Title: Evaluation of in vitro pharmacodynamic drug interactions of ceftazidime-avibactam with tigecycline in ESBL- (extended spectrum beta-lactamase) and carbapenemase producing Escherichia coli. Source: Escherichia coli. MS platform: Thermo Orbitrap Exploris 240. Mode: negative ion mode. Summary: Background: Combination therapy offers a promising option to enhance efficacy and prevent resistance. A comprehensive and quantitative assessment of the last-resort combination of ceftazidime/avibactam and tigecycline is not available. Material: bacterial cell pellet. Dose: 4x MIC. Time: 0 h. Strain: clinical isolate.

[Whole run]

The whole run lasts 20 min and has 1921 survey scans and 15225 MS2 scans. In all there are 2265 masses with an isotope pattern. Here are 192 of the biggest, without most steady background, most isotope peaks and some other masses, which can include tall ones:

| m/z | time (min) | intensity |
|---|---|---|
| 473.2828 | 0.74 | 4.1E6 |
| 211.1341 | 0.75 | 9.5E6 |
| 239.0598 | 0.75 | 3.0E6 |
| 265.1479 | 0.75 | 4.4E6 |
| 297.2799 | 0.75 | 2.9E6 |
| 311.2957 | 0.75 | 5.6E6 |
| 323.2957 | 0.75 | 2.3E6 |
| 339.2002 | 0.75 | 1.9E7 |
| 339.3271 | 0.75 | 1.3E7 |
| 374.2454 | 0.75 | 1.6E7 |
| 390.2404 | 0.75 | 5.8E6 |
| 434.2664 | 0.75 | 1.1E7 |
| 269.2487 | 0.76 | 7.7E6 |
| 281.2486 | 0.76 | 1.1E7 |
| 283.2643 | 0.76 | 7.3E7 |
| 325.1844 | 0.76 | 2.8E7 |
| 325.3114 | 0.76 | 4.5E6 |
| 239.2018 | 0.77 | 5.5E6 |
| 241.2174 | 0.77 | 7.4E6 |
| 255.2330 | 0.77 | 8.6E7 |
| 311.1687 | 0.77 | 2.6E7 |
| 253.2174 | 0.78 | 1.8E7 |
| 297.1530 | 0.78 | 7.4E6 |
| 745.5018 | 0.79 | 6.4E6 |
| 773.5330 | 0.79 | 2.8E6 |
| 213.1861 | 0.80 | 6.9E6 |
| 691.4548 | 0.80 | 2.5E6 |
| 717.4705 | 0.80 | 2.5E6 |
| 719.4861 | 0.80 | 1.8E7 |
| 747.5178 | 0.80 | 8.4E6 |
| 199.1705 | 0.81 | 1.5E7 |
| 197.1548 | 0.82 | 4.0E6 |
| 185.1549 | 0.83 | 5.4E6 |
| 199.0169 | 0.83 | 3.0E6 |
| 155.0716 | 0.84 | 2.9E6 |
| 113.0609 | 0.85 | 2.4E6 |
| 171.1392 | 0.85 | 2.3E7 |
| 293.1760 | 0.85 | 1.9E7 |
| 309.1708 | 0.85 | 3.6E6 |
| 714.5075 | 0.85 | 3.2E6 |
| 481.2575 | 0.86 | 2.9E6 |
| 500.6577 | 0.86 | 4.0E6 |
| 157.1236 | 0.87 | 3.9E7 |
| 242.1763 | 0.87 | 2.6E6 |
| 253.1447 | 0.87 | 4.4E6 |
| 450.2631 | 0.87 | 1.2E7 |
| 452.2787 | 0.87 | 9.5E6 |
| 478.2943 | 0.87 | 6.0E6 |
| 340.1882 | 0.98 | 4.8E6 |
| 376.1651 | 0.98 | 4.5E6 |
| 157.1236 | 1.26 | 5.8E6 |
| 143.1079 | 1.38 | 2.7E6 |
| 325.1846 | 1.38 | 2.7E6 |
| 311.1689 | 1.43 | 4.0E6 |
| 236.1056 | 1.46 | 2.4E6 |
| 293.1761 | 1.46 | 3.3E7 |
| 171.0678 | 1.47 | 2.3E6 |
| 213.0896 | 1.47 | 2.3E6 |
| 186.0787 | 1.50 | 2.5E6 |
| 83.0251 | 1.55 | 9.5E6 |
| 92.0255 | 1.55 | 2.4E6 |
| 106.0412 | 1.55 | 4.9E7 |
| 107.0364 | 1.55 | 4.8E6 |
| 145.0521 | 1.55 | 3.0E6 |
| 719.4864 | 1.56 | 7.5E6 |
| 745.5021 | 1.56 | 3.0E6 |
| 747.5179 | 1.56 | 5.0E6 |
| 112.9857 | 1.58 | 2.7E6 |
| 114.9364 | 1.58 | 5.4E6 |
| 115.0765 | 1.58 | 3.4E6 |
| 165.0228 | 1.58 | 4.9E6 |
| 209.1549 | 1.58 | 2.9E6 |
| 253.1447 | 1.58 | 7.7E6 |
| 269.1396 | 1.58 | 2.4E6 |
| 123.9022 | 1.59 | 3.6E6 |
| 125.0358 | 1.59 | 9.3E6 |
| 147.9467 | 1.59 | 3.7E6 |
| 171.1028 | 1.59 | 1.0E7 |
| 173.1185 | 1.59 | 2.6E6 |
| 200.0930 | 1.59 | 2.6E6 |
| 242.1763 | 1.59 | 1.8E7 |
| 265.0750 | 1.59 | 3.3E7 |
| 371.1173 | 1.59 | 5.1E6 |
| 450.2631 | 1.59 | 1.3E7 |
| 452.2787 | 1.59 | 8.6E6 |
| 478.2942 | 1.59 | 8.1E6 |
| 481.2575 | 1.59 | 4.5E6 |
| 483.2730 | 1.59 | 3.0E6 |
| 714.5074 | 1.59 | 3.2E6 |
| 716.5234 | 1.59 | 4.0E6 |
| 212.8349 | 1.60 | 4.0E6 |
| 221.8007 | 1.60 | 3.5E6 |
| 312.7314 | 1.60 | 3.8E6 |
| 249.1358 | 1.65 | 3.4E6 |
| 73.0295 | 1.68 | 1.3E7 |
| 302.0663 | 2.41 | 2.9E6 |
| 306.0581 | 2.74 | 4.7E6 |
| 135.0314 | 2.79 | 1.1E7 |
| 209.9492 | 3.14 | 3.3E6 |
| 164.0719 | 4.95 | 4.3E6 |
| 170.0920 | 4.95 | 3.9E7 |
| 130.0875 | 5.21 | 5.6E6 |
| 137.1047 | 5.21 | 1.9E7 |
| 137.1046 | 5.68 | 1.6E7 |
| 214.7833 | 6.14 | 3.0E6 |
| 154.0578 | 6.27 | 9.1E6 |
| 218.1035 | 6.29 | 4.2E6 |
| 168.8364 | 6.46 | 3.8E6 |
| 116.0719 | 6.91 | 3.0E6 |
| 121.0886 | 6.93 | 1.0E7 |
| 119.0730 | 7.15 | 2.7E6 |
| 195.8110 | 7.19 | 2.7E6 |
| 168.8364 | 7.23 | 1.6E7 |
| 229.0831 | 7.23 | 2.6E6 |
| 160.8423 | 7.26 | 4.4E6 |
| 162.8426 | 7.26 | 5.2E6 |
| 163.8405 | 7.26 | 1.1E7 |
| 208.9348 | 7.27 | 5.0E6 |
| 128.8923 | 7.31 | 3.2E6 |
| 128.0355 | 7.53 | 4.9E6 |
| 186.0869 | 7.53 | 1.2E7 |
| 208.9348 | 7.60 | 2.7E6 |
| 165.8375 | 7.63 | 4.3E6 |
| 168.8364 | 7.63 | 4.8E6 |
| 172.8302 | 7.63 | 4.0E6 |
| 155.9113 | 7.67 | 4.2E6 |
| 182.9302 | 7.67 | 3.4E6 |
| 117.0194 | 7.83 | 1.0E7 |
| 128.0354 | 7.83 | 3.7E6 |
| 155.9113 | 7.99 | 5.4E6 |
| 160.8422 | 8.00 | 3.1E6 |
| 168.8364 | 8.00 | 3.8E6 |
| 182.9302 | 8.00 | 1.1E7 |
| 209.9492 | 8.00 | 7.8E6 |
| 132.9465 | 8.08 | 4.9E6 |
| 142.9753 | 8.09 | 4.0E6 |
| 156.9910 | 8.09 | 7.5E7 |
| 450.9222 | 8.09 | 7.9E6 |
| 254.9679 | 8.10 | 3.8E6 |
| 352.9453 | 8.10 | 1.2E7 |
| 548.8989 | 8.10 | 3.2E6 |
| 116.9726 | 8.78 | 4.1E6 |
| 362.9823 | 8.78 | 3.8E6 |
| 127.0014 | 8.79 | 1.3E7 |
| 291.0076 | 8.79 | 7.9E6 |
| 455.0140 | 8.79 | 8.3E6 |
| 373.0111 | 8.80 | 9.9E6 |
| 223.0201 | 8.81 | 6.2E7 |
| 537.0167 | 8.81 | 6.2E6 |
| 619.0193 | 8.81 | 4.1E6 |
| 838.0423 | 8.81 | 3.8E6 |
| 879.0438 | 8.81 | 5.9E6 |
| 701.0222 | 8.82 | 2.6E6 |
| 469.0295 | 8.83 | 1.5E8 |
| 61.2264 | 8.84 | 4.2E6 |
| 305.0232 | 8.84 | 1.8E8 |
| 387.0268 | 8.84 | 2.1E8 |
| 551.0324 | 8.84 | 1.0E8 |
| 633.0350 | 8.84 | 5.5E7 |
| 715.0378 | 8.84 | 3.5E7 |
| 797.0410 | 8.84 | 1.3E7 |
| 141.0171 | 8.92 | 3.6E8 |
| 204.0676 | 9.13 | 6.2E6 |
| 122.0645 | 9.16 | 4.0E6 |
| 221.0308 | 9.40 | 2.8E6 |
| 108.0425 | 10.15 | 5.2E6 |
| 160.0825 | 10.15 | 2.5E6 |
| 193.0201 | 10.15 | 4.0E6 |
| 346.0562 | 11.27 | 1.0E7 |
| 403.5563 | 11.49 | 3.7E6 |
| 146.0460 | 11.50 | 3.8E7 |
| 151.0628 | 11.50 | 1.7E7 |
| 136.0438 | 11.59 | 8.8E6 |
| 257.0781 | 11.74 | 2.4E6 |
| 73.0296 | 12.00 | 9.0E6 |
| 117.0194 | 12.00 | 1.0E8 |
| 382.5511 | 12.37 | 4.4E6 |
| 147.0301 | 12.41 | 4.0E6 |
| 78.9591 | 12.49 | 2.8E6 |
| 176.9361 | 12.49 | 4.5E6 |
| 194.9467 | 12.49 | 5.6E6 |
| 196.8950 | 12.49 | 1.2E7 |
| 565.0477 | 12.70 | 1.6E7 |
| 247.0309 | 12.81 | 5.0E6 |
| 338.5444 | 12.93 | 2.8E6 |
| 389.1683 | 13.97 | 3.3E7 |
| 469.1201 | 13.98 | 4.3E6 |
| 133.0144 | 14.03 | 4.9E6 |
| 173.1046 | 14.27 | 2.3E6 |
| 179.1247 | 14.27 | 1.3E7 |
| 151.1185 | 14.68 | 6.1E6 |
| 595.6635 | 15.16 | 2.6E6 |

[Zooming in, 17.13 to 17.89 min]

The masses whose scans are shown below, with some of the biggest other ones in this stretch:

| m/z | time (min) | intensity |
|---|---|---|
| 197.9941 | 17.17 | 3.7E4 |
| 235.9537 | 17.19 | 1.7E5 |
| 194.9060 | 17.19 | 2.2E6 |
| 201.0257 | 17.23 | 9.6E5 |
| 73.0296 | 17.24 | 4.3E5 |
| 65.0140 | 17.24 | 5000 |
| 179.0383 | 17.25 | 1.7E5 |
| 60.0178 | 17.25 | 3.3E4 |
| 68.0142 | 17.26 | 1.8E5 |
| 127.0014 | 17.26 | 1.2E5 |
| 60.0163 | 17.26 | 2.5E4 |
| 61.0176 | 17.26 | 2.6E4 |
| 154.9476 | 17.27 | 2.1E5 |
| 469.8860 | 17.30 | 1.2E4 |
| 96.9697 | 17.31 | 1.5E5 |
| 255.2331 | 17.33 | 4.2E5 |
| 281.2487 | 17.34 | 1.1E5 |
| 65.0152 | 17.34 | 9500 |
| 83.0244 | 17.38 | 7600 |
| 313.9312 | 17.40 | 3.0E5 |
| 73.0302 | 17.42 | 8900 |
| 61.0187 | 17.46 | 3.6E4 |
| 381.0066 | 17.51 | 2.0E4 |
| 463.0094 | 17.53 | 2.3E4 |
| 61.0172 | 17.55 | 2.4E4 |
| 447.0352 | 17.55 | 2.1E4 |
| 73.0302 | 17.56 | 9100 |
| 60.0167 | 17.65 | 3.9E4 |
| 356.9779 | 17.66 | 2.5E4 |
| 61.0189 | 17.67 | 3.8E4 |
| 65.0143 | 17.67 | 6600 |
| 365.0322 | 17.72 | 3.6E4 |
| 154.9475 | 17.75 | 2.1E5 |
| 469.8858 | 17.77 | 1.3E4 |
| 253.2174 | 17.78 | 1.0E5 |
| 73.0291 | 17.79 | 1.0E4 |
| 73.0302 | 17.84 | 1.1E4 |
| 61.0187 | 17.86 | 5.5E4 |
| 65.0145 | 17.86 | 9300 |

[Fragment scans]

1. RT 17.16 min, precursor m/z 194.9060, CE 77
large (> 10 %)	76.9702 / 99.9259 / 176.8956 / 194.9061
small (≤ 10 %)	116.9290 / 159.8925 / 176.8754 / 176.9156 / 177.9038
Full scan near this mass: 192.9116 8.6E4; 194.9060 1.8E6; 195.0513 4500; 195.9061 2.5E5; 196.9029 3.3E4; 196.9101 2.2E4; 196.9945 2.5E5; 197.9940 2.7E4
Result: Likely inorganic or metal-containing ion. Confidence 0.80.

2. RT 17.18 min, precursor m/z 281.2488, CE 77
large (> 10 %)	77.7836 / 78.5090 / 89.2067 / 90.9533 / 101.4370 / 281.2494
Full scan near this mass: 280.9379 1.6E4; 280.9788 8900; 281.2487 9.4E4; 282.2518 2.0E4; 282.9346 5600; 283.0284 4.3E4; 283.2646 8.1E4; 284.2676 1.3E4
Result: Ion formula probably C18H33O2-. This scan alone may not settle the call. Some main peaks are unassigned, so the spectrum may be mixed.

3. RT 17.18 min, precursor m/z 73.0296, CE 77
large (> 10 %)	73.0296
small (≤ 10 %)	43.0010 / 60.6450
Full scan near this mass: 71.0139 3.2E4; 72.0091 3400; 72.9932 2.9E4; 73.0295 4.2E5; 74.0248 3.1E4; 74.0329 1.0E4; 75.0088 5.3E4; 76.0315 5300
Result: Ion formula probably C3H5O2-. This scan alone may not settle the call.

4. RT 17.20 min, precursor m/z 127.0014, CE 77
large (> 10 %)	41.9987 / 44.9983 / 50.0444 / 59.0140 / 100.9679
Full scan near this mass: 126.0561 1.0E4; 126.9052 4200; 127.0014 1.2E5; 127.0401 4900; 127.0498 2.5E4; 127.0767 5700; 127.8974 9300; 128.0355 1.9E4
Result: Probably not a sample metabolite as such: salt cluster ion, C3H4O4Na-. This scan alone may not settle the call. Confidence 0.95.

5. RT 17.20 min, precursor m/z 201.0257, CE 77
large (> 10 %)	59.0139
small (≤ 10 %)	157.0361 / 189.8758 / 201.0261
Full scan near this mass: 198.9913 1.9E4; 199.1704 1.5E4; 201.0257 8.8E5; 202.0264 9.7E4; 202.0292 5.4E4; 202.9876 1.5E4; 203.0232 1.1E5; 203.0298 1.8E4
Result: Formula candidates: C5H13O4S2-, score 0.12.

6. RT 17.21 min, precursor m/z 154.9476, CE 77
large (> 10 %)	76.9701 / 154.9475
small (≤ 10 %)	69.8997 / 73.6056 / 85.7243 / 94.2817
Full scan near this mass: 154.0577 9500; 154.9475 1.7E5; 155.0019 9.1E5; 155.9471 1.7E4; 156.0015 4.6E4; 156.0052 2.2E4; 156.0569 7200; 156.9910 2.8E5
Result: Ion formula C2H3O4S2-; adduct and structure open. This scan alone may not settle the call. Confidence 0.93. The spectrum may be mixed.
Peak assignments: 154.9475 precursor | 76.9701 CHO2S- (CH2O2S lost)

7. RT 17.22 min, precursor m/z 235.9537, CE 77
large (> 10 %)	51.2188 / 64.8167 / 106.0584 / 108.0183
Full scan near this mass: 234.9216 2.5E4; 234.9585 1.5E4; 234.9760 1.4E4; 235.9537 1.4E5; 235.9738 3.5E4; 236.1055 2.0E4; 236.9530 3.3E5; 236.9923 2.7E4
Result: Likely inorganic or metal-containing ion. This scan alone may not settle the call. Confidence 0.78.

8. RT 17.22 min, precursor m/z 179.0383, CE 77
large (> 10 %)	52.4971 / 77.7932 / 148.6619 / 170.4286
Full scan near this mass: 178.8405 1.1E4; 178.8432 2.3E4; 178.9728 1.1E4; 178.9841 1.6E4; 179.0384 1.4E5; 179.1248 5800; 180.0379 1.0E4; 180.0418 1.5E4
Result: Ion formula probably C6H11O4S-. This scan alone may not settle the call. Some main peaks are unassigned, so the spectrum may be mixed.

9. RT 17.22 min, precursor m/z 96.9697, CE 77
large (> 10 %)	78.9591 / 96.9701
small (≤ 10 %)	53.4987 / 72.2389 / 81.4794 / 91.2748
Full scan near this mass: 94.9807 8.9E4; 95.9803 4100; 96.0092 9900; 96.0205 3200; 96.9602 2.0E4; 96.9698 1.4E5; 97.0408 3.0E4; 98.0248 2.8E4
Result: Ion formula probably CH2ClO3-. This scan alone may not settle the call. Confidence 0.89.
Possible structures for CH3ClO3 [M-H]- (probability): chloromethanetriol, OC(O)(O)Cl (0.23) | not listed (0.77)
Peak assignments: 96.9701 precursor | 78.9591 CClO2- (H2O lost)

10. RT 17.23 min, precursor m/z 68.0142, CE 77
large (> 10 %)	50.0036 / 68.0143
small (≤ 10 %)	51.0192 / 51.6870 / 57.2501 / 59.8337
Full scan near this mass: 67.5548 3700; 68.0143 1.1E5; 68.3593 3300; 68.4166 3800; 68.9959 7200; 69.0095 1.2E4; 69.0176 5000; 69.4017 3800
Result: C3H2NO-; most likely C3H3NO as [M-H]-. No structure assigned. This scan alone may not settle the call. Confidence 0.86.
Peak assignments: 68.0143 precursor | 50.0036 C3N- (H2O lost)

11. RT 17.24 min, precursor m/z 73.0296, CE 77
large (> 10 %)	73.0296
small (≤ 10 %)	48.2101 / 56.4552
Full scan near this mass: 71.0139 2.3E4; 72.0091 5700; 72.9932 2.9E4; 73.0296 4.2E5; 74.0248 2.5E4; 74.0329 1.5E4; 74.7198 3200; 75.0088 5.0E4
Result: Ion formula C3H5O2-; adduct and structure open. This scan alone may not settle the call.

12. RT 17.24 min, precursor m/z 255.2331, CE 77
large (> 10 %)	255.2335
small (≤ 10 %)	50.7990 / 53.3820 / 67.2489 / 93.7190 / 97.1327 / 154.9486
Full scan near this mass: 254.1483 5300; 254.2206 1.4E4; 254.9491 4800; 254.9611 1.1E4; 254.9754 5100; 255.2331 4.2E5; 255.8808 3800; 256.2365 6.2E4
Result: Ion formula C16H31O2-; adduct and structure open. This scan alone may not settle the call.

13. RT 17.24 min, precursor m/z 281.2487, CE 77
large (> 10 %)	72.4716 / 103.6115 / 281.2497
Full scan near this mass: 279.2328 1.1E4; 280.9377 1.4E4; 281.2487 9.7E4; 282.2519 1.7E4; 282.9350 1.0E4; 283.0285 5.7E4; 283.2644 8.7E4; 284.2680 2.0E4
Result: Ion formula C18H33O2-; adduct and structure open. This scan alone may not settle the call.

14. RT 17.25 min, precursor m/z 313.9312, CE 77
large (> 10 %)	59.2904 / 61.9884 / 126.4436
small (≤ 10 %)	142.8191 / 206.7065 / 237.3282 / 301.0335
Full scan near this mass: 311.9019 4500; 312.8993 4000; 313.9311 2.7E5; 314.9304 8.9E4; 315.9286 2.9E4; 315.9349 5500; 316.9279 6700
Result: Likely inorganic or metal-containing ion. This scan alone may not settle the call. Confidence 0.78.

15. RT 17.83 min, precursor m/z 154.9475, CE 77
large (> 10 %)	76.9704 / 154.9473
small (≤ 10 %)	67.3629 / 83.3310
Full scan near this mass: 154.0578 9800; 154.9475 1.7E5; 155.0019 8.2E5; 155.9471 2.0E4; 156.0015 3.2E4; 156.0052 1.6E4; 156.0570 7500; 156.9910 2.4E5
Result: Ion formula C2H3O4S2-; adduct and structure open. This scan alone may not settle the call. Confidence 0.91. The spectrum may be mixed.
Peak assignments: 154.9473 precursor | 76.9704 CHO2S- (CH2O2S lost)

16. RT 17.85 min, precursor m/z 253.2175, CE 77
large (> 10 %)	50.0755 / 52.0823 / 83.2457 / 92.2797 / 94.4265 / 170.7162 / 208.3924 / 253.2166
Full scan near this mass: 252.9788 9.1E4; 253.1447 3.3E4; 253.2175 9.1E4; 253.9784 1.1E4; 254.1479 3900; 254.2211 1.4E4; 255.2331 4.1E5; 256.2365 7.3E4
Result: Ion formula C16H29O2-; adduct and structure open. This scan alone may not settle the call. Some main peaks are unassigned, so the spectrum may be mixed. The spectrum may be mixed.

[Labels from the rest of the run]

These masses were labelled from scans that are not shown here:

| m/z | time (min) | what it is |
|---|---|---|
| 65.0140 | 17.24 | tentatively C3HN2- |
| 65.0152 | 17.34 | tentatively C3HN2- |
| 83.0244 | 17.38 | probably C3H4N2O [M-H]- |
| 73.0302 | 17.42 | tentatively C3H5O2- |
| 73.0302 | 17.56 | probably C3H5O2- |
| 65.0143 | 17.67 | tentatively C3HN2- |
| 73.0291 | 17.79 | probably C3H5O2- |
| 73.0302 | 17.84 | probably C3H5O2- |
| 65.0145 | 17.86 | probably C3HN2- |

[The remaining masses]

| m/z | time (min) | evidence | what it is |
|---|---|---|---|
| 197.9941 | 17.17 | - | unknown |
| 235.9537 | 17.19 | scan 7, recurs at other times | probably an inorganic or metal-containing ion (perhaps background, or a peak's tail) |
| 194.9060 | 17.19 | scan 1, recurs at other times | probably an inorganic or metal-containing ion (perhaps background, or a peak's tail) |
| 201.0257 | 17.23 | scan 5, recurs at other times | unknown (perhaps background, or a peak's tail) |
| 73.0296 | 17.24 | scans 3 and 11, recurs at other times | tentatively C3H5O2- (perhaps background, or a peak's tail) |
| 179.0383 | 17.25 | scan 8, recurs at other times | tentatively C6H11O4S- (the spectrum may be mixed) (perhaps background, or a peak's tail) |
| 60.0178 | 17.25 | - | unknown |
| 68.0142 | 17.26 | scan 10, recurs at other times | probably C3H3NO [M-H]- (perhaps background, or a peak's tail) |
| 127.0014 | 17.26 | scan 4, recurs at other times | probably a salt cluster ion (perhaps background, or a peak's tail) |
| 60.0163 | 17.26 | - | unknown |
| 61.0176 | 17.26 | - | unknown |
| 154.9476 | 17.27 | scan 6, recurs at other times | probably C2H3O4S2- (the spectrum may be mixed) (perhaps background, or a peak's tail) |
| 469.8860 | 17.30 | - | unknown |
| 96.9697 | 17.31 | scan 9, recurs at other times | tentatively CH2ClO3- (perhaps background, or a peak's tail) |
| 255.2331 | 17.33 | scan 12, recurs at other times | probably C16H31O2- (perhaps background, or a peak's tail) |
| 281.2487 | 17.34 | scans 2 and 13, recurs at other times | tentatively C18H33O2- (the spectrum may be mixed) (perhaps background, or a peak's tail) |
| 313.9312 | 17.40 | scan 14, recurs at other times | probably an inorganic or metal-containing ion (perhaps background, or a peak's tail) |
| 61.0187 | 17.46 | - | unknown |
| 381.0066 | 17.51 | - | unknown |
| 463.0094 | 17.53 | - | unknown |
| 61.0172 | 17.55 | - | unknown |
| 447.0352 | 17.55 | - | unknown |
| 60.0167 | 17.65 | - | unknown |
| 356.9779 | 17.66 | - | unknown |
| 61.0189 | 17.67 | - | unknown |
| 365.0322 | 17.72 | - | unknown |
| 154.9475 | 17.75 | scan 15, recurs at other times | probably C2H3O4S2- (the spectrum may be mixed) (perhaps background, or a peak's tail) |
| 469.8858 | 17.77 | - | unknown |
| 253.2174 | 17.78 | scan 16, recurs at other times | probably C16H29O2- (the spectrum may be mixed) (perhaps background, or a peak's tail) |
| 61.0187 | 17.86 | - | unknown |